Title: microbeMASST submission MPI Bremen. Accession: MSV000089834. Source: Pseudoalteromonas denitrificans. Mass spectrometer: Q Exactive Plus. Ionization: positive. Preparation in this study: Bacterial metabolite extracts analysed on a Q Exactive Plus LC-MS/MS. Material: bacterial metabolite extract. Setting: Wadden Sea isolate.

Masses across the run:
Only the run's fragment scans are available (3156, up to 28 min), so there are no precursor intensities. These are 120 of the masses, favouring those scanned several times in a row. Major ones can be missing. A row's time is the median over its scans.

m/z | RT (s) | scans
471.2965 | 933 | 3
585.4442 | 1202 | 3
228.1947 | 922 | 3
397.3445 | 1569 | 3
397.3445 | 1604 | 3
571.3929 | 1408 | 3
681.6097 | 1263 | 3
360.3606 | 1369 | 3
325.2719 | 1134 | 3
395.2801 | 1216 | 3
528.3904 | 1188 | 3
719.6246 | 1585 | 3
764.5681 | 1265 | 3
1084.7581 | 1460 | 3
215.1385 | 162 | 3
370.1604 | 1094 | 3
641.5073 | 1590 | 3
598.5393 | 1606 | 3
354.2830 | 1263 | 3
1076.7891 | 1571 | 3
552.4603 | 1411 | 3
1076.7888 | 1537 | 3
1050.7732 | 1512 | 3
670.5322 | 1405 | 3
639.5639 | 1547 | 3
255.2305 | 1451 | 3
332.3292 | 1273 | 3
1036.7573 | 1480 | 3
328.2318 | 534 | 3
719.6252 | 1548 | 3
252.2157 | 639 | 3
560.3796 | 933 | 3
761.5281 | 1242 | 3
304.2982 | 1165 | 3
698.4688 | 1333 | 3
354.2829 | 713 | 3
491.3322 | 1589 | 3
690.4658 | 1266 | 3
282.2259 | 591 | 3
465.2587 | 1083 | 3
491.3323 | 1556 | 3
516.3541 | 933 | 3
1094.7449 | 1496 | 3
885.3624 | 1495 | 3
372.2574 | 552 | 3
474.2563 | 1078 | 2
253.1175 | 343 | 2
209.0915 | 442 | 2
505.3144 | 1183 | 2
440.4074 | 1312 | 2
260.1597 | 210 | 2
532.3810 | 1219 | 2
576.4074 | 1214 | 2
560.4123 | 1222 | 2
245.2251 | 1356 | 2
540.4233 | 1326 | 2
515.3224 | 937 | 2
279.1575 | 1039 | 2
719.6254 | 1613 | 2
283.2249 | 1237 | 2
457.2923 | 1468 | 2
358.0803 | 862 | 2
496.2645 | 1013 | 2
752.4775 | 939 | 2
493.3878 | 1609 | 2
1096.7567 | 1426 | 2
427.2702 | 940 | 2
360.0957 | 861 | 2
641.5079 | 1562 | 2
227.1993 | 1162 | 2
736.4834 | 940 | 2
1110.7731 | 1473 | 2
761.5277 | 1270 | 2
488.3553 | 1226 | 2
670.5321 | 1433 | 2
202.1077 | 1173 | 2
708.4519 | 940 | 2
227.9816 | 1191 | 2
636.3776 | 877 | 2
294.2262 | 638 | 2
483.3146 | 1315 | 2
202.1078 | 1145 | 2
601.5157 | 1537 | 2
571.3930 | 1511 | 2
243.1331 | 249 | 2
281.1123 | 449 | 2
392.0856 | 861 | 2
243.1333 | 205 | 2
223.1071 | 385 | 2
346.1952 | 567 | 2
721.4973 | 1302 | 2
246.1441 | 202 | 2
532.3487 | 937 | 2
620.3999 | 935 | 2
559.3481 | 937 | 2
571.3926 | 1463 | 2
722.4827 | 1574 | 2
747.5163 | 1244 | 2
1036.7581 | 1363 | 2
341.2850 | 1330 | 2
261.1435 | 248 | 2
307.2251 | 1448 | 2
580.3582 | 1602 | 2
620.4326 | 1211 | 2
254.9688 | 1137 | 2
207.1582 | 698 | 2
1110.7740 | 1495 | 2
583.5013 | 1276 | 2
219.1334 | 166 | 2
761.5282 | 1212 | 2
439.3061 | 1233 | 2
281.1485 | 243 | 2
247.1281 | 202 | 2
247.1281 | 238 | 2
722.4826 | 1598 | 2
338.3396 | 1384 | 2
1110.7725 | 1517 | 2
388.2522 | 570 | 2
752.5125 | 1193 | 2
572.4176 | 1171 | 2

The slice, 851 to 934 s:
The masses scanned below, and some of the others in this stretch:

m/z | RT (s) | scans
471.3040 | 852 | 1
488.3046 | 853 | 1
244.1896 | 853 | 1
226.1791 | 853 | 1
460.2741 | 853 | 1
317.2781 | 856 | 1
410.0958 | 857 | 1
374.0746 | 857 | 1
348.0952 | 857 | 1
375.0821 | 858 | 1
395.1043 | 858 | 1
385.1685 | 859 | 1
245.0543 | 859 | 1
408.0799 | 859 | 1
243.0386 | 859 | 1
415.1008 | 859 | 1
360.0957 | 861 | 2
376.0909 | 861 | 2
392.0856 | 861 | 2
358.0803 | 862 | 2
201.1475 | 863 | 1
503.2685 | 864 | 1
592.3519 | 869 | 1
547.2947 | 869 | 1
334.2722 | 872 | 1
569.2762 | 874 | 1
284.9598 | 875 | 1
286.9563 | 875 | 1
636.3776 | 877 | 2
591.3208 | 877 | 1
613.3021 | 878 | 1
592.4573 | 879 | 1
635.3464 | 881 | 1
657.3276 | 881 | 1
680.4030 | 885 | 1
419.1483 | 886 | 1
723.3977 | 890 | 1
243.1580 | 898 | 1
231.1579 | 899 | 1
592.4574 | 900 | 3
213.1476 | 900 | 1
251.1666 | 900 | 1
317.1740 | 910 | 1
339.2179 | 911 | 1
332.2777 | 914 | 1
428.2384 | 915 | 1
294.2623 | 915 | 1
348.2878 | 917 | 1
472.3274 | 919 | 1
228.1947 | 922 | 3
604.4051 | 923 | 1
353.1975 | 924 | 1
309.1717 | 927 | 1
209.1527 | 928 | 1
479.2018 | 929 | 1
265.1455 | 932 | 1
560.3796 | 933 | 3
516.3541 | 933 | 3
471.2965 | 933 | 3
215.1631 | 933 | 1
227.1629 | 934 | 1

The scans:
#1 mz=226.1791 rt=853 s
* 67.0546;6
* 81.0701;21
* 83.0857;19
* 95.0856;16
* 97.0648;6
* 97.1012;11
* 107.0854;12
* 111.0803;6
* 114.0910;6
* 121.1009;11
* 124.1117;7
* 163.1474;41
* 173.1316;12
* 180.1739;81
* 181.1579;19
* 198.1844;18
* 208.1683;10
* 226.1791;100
Composition C13H24NO2+; not identified further. (p = 1.00).
Fragment ions: 226.1791 = precursor | 208.1683 = C13H22NO+ | 198.1844 = C12H24NO+ | 181.1579 = C12H21O+ | 180.1739 = C12H22N+ | 173.1316 = C13H17+ | 163.1474 = C12H19+ | 124.1117 = C8H14N+ | 121.1009 = C9H13+ | 114.0910 = C6H12NO+ | 111.0803 = C7H11O+ | 107.0854 = C8H11+ | 97.1012 = C7H13+ | 97.0648 = C6H9O+ | 95.0856 = C7H11+ | 83.0857 = C6H11+ | 81.0701 = C6H9+ | 67.0546 = C5H7+

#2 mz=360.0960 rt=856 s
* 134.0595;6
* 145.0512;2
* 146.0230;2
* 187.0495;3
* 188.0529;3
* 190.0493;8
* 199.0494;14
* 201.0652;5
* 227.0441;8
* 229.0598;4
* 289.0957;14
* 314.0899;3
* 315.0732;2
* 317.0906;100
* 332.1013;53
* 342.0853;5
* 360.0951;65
Composition C20H14N3O4+; not identified further. (p = 0.99). Class: Indoles and derivatives.
Fragment ions: 360.0951 = precursor | 342.0853 = C20H12N3O3+ | 332.1013 = C19H14N3O3+ | 317.0906 = C19H13N2O3+ | 289.0957 = C18H13N2O2+ | 229.0598 = C12H9N2O3+ | 227.0441 = C12H7N2O3+ | 201.0652 = C11H9N2O2+ | 199.0494 = C11H7N2O2+ | 190.0493 = C10H8NO3+ | 134.0595 = C8H8NO+

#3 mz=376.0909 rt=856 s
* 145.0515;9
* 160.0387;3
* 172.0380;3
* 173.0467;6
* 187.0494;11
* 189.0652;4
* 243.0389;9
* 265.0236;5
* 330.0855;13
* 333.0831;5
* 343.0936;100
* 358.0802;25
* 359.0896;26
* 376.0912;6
Likely formula C20H13N3O5 ([M+H]+, ion C20H14N3O5+).

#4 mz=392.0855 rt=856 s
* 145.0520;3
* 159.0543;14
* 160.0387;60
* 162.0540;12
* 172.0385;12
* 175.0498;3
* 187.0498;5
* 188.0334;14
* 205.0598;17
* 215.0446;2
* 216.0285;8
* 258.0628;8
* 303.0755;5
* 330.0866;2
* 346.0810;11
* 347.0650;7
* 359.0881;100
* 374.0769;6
Likely formula C20H13N3O6 ([M+H]+, ion C20H14N3O6+). (p = 0.87).
Fragment ions: 374.0769 = C20H12N3O5+ | 347.0650 = C19H11N2O5+ | 346.0810 = C19H12N3O4+ | 303.0755 = C18H11N2O3+ | 216.0285 = C11H6NO4+ | 205.0598 = C10H9N2O3+ | 188.0334 = C10H6NO3+ | 187.0498 = C10H7N2O2+ | 172.0385 = C10H6NO2+ | 162.0540 = C9H8NO2+ | 160.0387 = C9H6NO2+ | 159.0543 = C9H7N2O+

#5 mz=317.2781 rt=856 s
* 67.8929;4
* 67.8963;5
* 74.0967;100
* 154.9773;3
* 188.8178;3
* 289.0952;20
Tentative composition C17H37N2O3+. (p = 0.51).
Fragment ions: 74.0967 = C4H12N+

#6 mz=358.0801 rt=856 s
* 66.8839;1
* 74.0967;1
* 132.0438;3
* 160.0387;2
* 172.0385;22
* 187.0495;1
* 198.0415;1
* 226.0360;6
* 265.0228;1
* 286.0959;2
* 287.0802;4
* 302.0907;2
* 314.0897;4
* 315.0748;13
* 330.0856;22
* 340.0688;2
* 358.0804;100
Comes out with scan 3, and the two masses fit one molecule, C20H13N3O5, as [M+H]+ there and [M+H-H2O]+ here. The ion is then C20H12N3O4+.
Possible structures for C20H11N3O4 [M+H]+ (probability): Arcyroxocin B, O=C1NC(=O)C2=C1c1c([nH]c3cc(O)ccc13)Oc1cccc3[nH]cc2c13 (0.08) | O=C1N=c2ccccc2=C1c1[nH]c(O)c(C2=c3ccccc3=NC2=O)c1O (in silico) (0.04) | O=C1N=c2ccccc2=C1c1c(O)[nH]c(O)c1C1=c2ccccc2=NC1=O (in silico) (0.04) | other (0.84)
Fragment ions: 358.0804 = precursor | 330.0856 = C19H12N3O3+ | 315.0748 = C19H11N2O3+ | 302.0907 = C18H12N3O2+ | 287.0802 = C18H11N2O2+ | 286.0959 = C18H12N3O+ | 172.0385 = C10H6NO2+ | 160.0387 = C9H6NO2+ | 132.0438 = C8H6NO+

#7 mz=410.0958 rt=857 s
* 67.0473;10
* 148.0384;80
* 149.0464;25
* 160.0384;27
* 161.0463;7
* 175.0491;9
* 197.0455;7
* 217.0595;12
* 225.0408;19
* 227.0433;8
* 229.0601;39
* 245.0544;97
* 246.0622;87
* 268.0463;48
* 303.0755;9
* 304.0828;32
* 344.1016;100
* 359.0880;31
Tentative composition C20H16N3O7+. This ion alone may not settle the call. (p = 0.89).
Fragment ions: 304.0828 = C18H12N2O3+• | 303.0755 = C18H11N2O3+ | 268.0463 = C14H8N2O4+• | 246.0622 = C12H10N2O4+• | 245.0544 = C12H9N2O4+ | 229.0601 = C12H9N2O3+ | 225.0408 = C13H7NO3+• | 217.0595 = C11H9N2O3+ | 175.0491 = C9H7N2O2+ | 160.0384 = C9H6NO2+ | 149.0464 = C8H7NO2+• | 148.0384 = C8H6NO2+

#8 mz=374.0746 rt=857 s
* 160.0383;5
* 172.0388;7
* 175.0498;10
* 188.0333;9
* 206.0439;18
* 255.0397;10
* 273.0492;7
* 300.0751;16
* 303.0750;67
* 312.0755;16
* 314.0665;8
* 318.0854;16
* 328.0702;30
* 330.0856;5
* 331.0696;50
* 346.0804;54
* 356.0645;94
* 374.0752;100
Composition C20H12N3O5+; not identified further. This ion alone may not settle the call. (p = 0.92).
Fragment ions: 374.0752 = precursor | 346.0804 = C19H12N3O4+ | 331.0696 = C19H11N2O4+ | 330.0856 = C19H12N3O3+ | 328.0702 = C19H10N3O3+ | 318.0854 = C18H12N3O3+ | 312.0755 = C19H10N3O2+ | 303.0750 = C18H11N2O3+ | 300.0751 = C18H10N3O2+ | 255.0397 = C13H7N2O4+ | 188.0333 = C10H6NO3+ | 172.0388 = C10H6NO2+ | 160.0383 = C9H6NO2+

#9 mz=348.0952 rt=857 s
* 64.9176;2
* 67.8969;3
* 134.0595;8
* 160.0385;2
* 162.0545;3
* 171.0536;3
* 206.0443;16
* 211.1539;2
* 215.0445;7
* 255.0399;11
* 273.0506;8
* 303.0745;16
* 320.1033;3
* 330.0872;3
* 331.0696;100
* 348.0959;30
Mass differences fit NH3 to 331.0696, CH3NO to 303.0745. Tentative formulas, best first: C19H14N3O4+ 0.57. If right, neutral C19H13N3O4, [M+H]+. Assuming C19H14N3O4+: peaks explained: 331.0696 C19H11N2O4+, 303.0745 C18H11N2O3+, 255.0399 C13H7N2O4+, 215.0445 C11H7N2O3+, 206.0443 C10H8NO4+, 134.0595 C8H8NO+.

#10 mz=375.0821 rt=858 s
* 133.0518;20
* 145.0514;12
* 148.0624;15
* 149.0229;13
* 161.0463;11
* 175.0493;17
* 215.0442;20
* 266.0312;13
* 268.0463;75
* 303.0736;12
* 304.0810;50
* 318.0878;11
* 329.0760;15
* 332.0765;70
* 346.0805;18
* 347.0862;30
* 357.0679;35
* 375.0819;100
Mass differences fit HNCO to 332.0765. Tentative formulas, best first: C17H15N2O8+ 0.48; C18H19N2O3S2+ 0.17.

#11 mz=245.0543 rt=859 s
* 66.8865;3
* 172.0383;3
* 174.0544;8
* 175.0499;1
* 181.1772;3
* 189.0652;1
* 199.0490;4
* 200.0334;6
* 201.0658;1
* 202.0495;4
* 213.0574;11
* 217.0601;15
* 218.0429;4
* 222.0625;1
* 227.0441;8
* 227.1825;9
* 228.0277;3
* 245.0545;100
Composition C12H9N2O4+; not identified further. (p = 0.98).
Possible structures for C12H8N2O4 [M+H]+ (probability): 6-(5-carboxy-2-pyridinyl)pyridine-3-carboxylic acid, O=C(O)c1ccc(-c2ccc(C(=O)O)cn2)nc1 (0.19) | 2-(4-carboxy-2-pyridinyl)pyridine-4-carboxylic acid, O=C(O)c1ccnc(-c2cc(C(=O)O)ccn2)c1 (0.11) | other (0.70)
Fragment ions: 245.0545 = precursor | 227.0441 = C12H7N2O3+ | 217.0601 = C11H9N2O3+ | 202.0495 = C11H8NO3+ | 201.0658 = C11H9N2O2+ | 200.0334 = C11H6NO3+ | 199.0490 = C11H7N2O2+ | 189.0652 = C10H9N2O2+ | 175.0499 = C9H7N2O2+ | 174.0544 = C10H8NO2+ | 172.0383 = C10H6NO2+

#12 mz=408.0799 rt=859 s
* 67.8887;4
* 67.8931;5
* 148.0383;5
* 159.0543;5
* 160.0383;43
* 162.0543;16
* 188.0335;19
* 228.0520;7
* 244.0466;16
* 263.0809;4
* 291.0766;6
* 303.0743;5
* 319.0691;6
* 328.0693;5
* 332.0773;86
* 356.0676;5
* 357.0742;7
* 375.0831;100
Tentative formulas, best first: C20H14N3O7+ 0.39.

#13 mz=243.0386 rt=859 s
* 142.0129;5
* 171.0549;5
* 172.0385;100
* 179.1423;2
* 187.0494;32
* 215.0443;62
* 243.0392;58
Tentative composition C12H7N2O4+. (p = 0.74).
Possible structures for C12H6N2O4 [M+H]+ (probability): 3-(3-nitro-4-oxo-1H-quinolin-6-yl)prop-2-ynal, O=CC#Cc1ccc2[nH]cc([N+](=O)[O-])c(=O)c2c1 (0.29) | 5,10-dihydrophenazine-1,2,3,4-tetrone, O=c1c2c(c(=O)c(=O)c1=O)Nc1ccccc1N2 (0.09) | 6,8-dioxopyrrolo[3,4-g]quinoline-5-carboxylic acid, O=C1NC(=O)c2c1cc1ncccc1c2C(=O)O (0.08) | other (0.54)
Fragment ions: 243.0392 = precursor | 215.0443 = C11H7N2O3+ | 187.0494 = C10H7N2O2+ | 172.0385 = C10H6NO2+ | 171.0549 = C10H7N2O+

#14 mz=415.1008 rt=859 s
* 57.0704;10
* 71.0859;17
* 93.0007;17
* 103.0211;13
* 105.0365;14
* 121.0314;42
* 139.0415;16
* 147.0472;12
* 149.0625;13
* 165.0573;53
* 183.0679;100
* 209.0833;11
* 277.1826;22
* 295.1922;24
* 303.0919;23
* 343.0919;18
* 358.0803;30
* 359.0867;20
Fragments with one fitting formula: 71.0859 C5H11+, 57.0704 C4H9+.

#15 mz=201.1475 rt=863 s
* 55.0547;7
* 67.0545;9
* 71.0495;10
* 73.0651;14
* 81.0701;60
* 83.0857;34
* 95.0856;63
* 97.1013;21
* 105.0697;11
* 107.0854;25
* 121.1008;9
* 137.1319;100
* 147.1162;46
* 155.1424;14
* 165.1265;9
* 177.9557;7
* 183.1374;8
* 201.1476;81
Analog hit: Brassylic acid | O=C(O)CCCCCCCCCCCC(=O)O | [M+H-H2O]+ | delta -26.0157 | -C2H2. Ion formula C11H21O3+. The scaffold is a hypothesis.
Fragment ions: 201.1476 = precursor | 183.1374 = C11H19O2+ | 165.1265 = C11H17O+ | 155.1424 = C10H19O+ | 147.1162 = C11H15+ | 137.1319 = C10H17+ | 121.1008 = C9H13+ | 107.0854 = C8H11+ | 105.0697 = C8H9+ | 97.1013 = C7H13+ | 95.0856 = C7H11+ | 83.0857 = C6H11+ | 81.0701 = C6H9+ | 73.0651 = C4H9O+ | 71.0495 = C4H7O+ | 67.0545 = C5H7+ | 55.0547 = C4H7+

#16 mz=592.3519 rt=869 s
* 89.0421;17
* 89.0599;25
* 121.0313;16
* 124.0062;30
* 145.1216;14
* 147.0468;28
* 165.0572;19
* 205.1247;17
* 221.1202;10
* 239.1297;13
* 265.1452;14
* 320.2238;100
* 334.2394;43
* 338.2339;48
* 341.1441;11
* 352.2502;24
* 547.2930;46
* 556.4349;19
Fragments with one fitting formula: 89.0599 C4H9O2+. Often a marker: 89.0599 (polyethylene glycol unit); isomers are possible.

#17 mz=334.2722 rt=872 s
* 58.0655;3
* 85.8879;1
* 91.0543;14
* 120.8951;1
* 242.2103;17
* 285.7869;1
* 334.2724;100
Likely formula C21H36NO2 ([M]+, ion C21H36NO2+). (p = 0.98). Class: Benzene and substituted derivatives.
Possible structures for C21H36NO2 [M]+ (probability): C[N+](C)(CCCCCCCCCCCC(=O)O)Cc1ccccc1 (in silico) (0.20) | other (0.80)
Fragment ions: 334.2724 = precursor | 242.2103 = C14H28NO2+ | 91.0543 = C7H7+ | 58.0655 = C3H8N+

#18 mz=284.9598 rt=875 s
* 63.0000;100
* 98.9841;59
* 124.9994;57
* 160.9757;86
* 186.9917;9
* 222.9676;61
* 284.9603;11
Level 2: Tris(2-chloroethyl) phosphate | C6H12Cl3O4P | [M+H]+ | O=P(OCCCl)(OCCCl)OCCCl

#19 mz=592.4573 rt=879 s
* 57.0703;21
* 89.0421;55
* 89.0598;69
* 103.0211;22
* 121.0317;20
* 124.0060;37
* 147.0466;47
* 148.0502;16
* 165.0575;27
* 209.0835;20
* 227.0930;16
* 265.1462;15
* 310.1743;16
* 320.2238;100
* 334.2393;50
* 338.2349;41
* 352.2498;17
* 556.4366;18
[M+H]+ of C32H65NO6S; a weak lead is CC(C)CCCCCCCCCCCC(O)C(CS(=O)(=O)O)NC(=O)C(O)CCCCCCCCCCC(C)C or something close to it. A better scan would help confirm this. (p = 0.51).
Possible structures for C32H65NO6S [M+H]+ (probability): CC(C)CCCCCCCCCCCC(O)C(CS(=O)(=O)O)NC(=O)C(O)CCCCCCCCCCC(C)C (0.33) | CCCCCCCCCCCCCCC(O)C(CS(=O)(=O)O)NC(=O)C(O)CCCCCCCCCCCCC (0.06) | other (0.61)
Fragment ions: 556.4366 = C32H62NO4S+ | 352.2498 = C17H38NO4S+ | 338.2349 = C16H36NO4S+ | 334.2393 = C17H36NO3S+ | 320.2238 = C16H34NO3S+ | 265.1462 = C12H25O4S+ | 209.0835 = C8H17O4S+ | 165.0575 = C6H13O3S+ | 147.0466 = C6H11O2S+ | 124.0060 = C2H6NO3S+ | 121.0317 = C4H9O2S+ | 103.0211 = C4H7OS+ | 89.0421 = C4H9S+ | 57.0703 = C4H9+

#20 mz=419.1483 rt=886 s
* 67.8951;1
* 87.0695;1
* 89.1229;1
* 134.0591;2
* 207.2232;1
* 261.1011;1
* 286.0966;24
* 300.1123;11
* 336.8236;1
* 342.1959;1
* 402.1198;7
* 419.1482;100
Tentative composition C26H19N4O2+. (p = 0.74).
Possible structures for C26H18N4O2 [M+H]+ (probability): COc1ccccc1-c1nc2c3c(-c4ccccc4)c(-c4ccccc4)oc3ncn2n1 (0.46) | other (0.54)
Fragment ions: 419.1482 = precursor | 300.1123 = C19H14N3O+ | 286.0966 = C18H12N3O+ | 261.1011 = C17H13N2O+ | 134.0591 = C8H8NO+

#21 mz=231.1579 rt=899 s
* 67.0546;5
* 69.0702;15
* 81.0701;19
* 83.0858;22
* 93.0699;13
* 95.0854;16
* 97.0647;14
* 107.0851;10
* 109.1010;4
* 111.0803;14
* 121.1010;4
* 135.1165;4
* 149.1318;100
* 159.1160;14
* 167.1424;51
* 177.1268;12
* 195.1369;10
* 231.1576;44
Likely formula C12H22O4 ([M+H]+, ion C12H23O4+). (p = 0.97). Class: Fatty Acyls.
Possible structures for C12H22O4 [M+H]+ (probability): Dodecanedioic acid, O=C(O)CCCCCCCCCCC(=O)O (0.39) | other (0.61)
Fragment ions: 231.1576 = precursor | 195.1369 = C12H19O2+ | 177.1268 = C12H17O+ | 167.1424 = C11H19O+ | 159.1160 = C12H15+ | 149.1318 = C11H17+ | 135.1165 = C10H15+ | 121.1010 = C9H13+ | 111.0803 = C7H11O+ | 109.1010 = C8H13+ | 107.0851 = C8H11+ | 97.0647 = C6H9O+ | 95.0854 = C7H11+ | 93.0699 = C7H9+ | 83.0858 = C6H11+ | 81.0701 = C6H9+ | 69.0702 = C5H9+ | 67.0546 = C5H7+

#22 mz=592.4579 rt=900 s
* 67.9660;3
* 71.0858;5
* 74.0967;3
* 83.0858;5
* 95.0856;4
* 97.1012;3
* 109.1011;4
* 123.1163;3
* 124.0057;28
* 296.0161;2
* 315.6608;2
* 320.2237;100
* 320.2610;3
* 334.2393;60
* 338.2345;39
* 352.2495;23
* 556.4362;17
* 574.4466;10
Likely formula C32H65NO6S ([M+H]+, ion C32H66NO6S+). (p = 0.91). Class: Fatty Acyls.
Possible structures for C32H65NO6S [M+H]+ (probability): CC(C)CCCCCCCCCCCC(O)C(CS(=O)(=O)O)NC(=O)C(O)CCCCCCCCCCC(C)C (0.23) | CCCCCCCCCCCCCCC(O)C(CS(=O)(=O)O)NC(=O)C(O)CCCCCCCCCCCCC (0.03) | other (0.74)
Fragment ions: 574.4466 = C32H64NO5S+ | 556.4362 = C32H62NO4S+ | 352.2495 = C17H38NO4S+ | 338.2345 = C16H36NO4S+ | 334.2393 = C17H36NO3S+ | 320.2237 = C16H34NO3S+ | 124.0057 = C2H6NO3S+ | 95.0856 = C7H11+ | 83.0858 = C6H11+ | 71.0858 = C5H11+

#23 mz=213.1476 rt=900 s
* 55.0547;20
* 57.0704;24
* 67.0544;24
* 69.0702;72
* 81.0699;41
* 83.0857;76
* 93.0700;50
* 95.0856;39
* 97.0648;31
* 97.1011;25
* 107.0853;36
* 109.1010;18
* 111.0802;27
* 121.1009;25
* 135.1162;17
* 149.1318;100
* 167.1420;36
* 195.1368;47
Elutes with scan 21, and together they fit one molecule, C12H22O4, as [M+H]+ there and [M+H-H2O]+ here. Level 2: Dodecanedioic acid | C12H22O4 | [M+H-H2O]+ | O=C(O)CCCCCCCCCCC(=O)O Chain isomers are possible. Class: Lipids and lipid-like molecules > Fatty Acyls.
Fragment ions: 195.1368 = C12H19O2+ | 167.1420 = C11H19O+ | 149.1318 = C11H17+ | 135.1162 = C10H15+ | 121.1009 = C9H13+ | 111.0802 = C7H11O+ | 109.1010 = C8H13+ | 107.0853 = C8H11+ | 97.1011 = C7H13+ | 97.0648 = C6H9O+ | 95.0856 = C7H11+ | 93.0700 = C7H9+ | 83.0857 = C6H11+ | 81.0699 = C6H9+ | 69.0702 = C5H9+ | 67.0544 = C5H7+ | 57.0704 = C4H9+ | 55.0547 = C4H7+

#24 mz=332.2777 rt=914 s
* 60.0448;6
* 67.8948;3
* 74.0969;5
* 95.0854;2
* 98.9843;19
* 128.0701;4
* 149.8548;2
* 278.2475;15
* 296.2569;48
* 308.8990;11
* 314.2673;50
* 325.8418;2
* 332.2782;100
Likely formula C18H37NO4 ([M+H]+, ion C18H38NO4+). (p = 0.97).
Possible structures for C18H37NO4 [M+H]+ (probability): CCCCCCCCCCCCC(O)C1NC(CO)C(O)C1O (0.21) | batzellaside A, CCCCCCCCCCC(O)CC1CC(O)C(O)C(CO)N1 (0.18) | 1-dodecyl-2-(hydroxymethyl)piperidine-3,4,5-triol, CCCCCCCCCCCCN1CC(O)C(O)C(O)C1CO (0.07) | CCCCCCCCCCC(O)CC1NC(CO)C(O)CC1O (in silico) (0.03) | other (0.51)
Fragment ions: 332.2782 = precursor | 314.2673 = C18H36NO3+ | 296.2569 = C18H34NO2+ | 278.2475 = C18H32NO+ | 128.0701 = C6H10NO2+ | 95.0854 = C7H11+ | 74.0969 = C4H12N+ | 60.0448 = C2H6NO+

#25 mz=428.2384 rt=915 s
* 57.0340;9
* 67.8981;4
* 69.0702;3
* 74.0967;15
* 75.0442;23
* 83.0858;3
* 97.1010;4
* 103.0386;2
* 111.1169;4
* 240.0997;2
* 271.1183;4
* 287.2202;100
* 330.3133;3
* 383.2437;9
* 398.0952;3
Mass differences fit C2H8NO4P to 287.2202. Fragments with one fitting formula: 75.0442 C3H7O2+, 74.0967 C4H12N+, 57.0340 C3H5O+. Tentative formulas, best first: C18H39NO8P+ 0.29.

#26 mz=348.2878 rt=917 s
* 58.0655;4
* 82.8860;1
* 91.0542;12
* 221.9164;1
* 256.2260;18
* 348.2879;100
Likely formula C22H38NO2 ([M]+, ion C22H38NO2+). (p = 0.97). Class: Benzene and substituted derivatives.
Possible structures for C22H38NO2 [M]+ (probability): C[N+](C)(CCCCCCCCCCCCC(=O)O)Cc1ccccc1 (in silico) (0.16) | Benzyl-(1-methoxycarbonyl-undecyl)-dimethyl-ammonium, CCCCCCCCCCC(C(=O)OC)[N+](C)(C)Cc1ccccc1 (0.07) | other (0.77)
Fragment ions: 348.2879 = precursor | 256.2260 = C15H30NO2+ | 91.0542 = C7H7+ | 58.0655 = C3H8N+

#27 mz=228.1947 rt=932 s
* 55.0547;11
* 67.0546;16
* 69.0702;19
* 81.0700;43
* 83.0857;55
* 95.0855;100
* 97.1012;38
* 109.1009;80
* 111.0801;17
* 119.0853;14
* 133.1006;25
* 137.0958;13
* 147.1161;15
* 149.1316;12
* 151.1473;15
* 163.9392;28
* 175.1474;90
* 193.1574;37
Composition C13H26NO2+; not identified further. (p = 1.00). Class: Fatty Acyls.
Fragment ions: 175.1474 = C13H19+ | 151.1473 = C11H19+ | 149.1316 = C11H17+ | 147.1161 = C11H15+ | 133.1006 = C10H13+ | 119.0853 = C9H11+ | 111.0801 = C7H11O+ | 109.1009 = C8H13+ | 97.1012 = C7H13+ | 95.0855 = C7H11+ | 83.0857 = C6H11+ | 81.0700 = C6H9+ | 69.0702 = C5H9+ | 67.0546 = C5H7+ | 55.0547 = C4H7+

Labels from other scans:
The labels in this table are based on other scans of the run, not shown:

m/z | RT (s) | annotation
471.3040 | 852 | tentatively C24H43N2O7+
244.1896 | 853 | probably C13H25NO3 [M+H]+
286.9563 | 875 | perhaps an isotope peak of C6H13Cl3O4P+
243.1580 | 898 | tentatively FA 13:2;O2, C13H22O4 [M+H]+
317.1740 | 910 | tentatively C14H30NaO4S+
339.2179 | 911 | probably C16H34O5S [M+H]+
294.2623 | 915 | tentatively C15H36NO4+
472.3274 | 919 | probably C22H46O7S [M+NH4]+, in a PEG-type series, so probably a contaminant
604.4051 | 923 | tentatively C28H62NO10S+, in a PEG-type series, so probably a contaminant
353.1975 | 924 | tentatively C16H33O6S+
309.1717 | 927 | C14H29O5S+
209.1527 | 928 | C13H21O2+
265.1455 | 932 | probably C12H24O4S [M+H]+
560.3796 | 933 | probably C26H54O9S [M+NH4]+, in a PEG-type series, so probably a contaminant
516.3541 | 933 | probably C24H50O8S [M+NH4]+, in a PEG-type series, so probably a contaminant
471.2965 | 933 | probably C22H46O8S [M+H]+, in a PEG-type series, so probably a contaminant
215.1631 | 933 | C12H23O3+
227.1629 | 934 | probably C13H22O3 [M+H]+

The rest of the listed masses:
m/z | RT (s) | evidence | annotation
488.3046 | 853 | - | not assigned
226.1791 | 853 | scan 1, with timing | probably [M+H-H2O]+ of the molecule that gives 244.1896 (C13H25NO3)
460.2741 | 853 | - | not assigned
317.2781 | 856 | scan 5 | tentatively C17H37N2O3+
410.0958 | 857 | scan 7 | tentatively C20H16N3O7+
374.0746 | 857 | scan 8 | probably C20H12N3O5+
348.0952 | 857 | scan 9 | not assigned
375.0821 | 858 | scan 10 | not assigned
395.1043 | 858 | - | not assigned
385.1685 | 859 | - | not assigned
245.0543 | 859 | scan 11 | C12H9N2O4+
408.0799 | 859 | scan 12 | not assigned
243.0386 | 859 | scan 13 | tentatively C12H7N2O4+
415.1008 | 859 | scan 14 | not assigned
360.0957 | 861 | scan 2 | C20H14N3O4+
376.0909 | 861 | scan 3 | probably C20H13N3O5 [M+H]+
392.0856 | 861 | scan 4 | probably C20H13N3O6 [M+H]+
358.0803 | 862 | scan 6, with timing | probably [M+H-H2O]+ of the molecule that gives 376.0909 (C20H13N3O5)
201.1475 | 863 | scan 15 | C11H21O3+
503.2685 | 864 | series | likely a PEG-type polymer or detergent, one of a series with steps of C2H4O
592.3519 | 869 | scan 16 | not assigned
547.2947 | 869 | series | likely a PEG-type polymer or detergent, one of a series with steps of C2H4O
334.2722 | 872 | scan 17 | probably C21H36NO2 [M]+
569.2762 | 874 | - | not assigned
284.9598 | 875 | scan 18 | putatively Tris(2-chloroethyl) phosphate, C6H12Cl3O4P [M+H]+, usually a lab contaminant
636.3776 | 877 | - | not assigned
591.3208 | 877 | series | likely a PEG-type polymer or detergent, one of a series with steps of C2H4O
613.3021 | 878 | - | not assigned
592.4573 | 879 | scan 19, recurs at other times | tentatively CC(C)CCCCCCCCCCCC(O)C(CS(=O)(=O)O)NC(=O)C(O)CCCCCCCCCCC(C)C or an isomer, C32H65NO6S [M+H]+ (perhaps background, or a peak's tail)
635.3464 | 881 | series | likely a PEG-type polymer or detergent, one of a series with steps of C2H4O
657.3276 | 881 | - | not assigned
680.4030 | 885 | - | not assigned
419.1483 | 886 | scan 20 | tentatively C26H19N4O2+
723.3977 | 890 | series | likely a PEG-type polymer or detergent, one of a series with steps of C2H4O
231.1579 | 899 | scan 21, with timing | probably [M+H]+ of the molecule that gives 213.1476 (putatively Dodecanedioic acid or an isomer)
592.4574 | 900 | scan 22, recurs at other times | probably C32H65NO6S [M+H]+ (perhaps background, or a peak's tail)
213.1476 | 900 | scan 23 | putatively Dodecanedioic acid or an isomer, C12H22O4 [M+H-H2O]+
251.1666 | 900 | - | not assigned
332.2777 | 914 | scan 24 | probably C18H37NO4 [M+H]+
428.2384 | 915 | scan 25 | not assigned
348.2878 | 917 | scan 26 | probably C22H38NO2 [M]+
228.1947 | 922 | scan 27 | C13H26NO2+
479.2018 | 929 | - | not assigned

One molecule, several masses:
- At 853 s, 2 masses probably come from one molecule, C13H25NO3: 244.1896 [M+H]+ and 226.1791 [M+H-H2O]+.
- At 861 s, 2 masses probably come from one molecule, C20H13N3O5: 376.0909 [M+H]+ and 358.0803 [M+H-H2O]+.
- At 900 s, 2 masses probably come from one molecule, putatively Dodecanedioic acid or an isomer (C12H22O4): 213.1476 [M+H-H2O]+ and 231.1579 [M+H]+.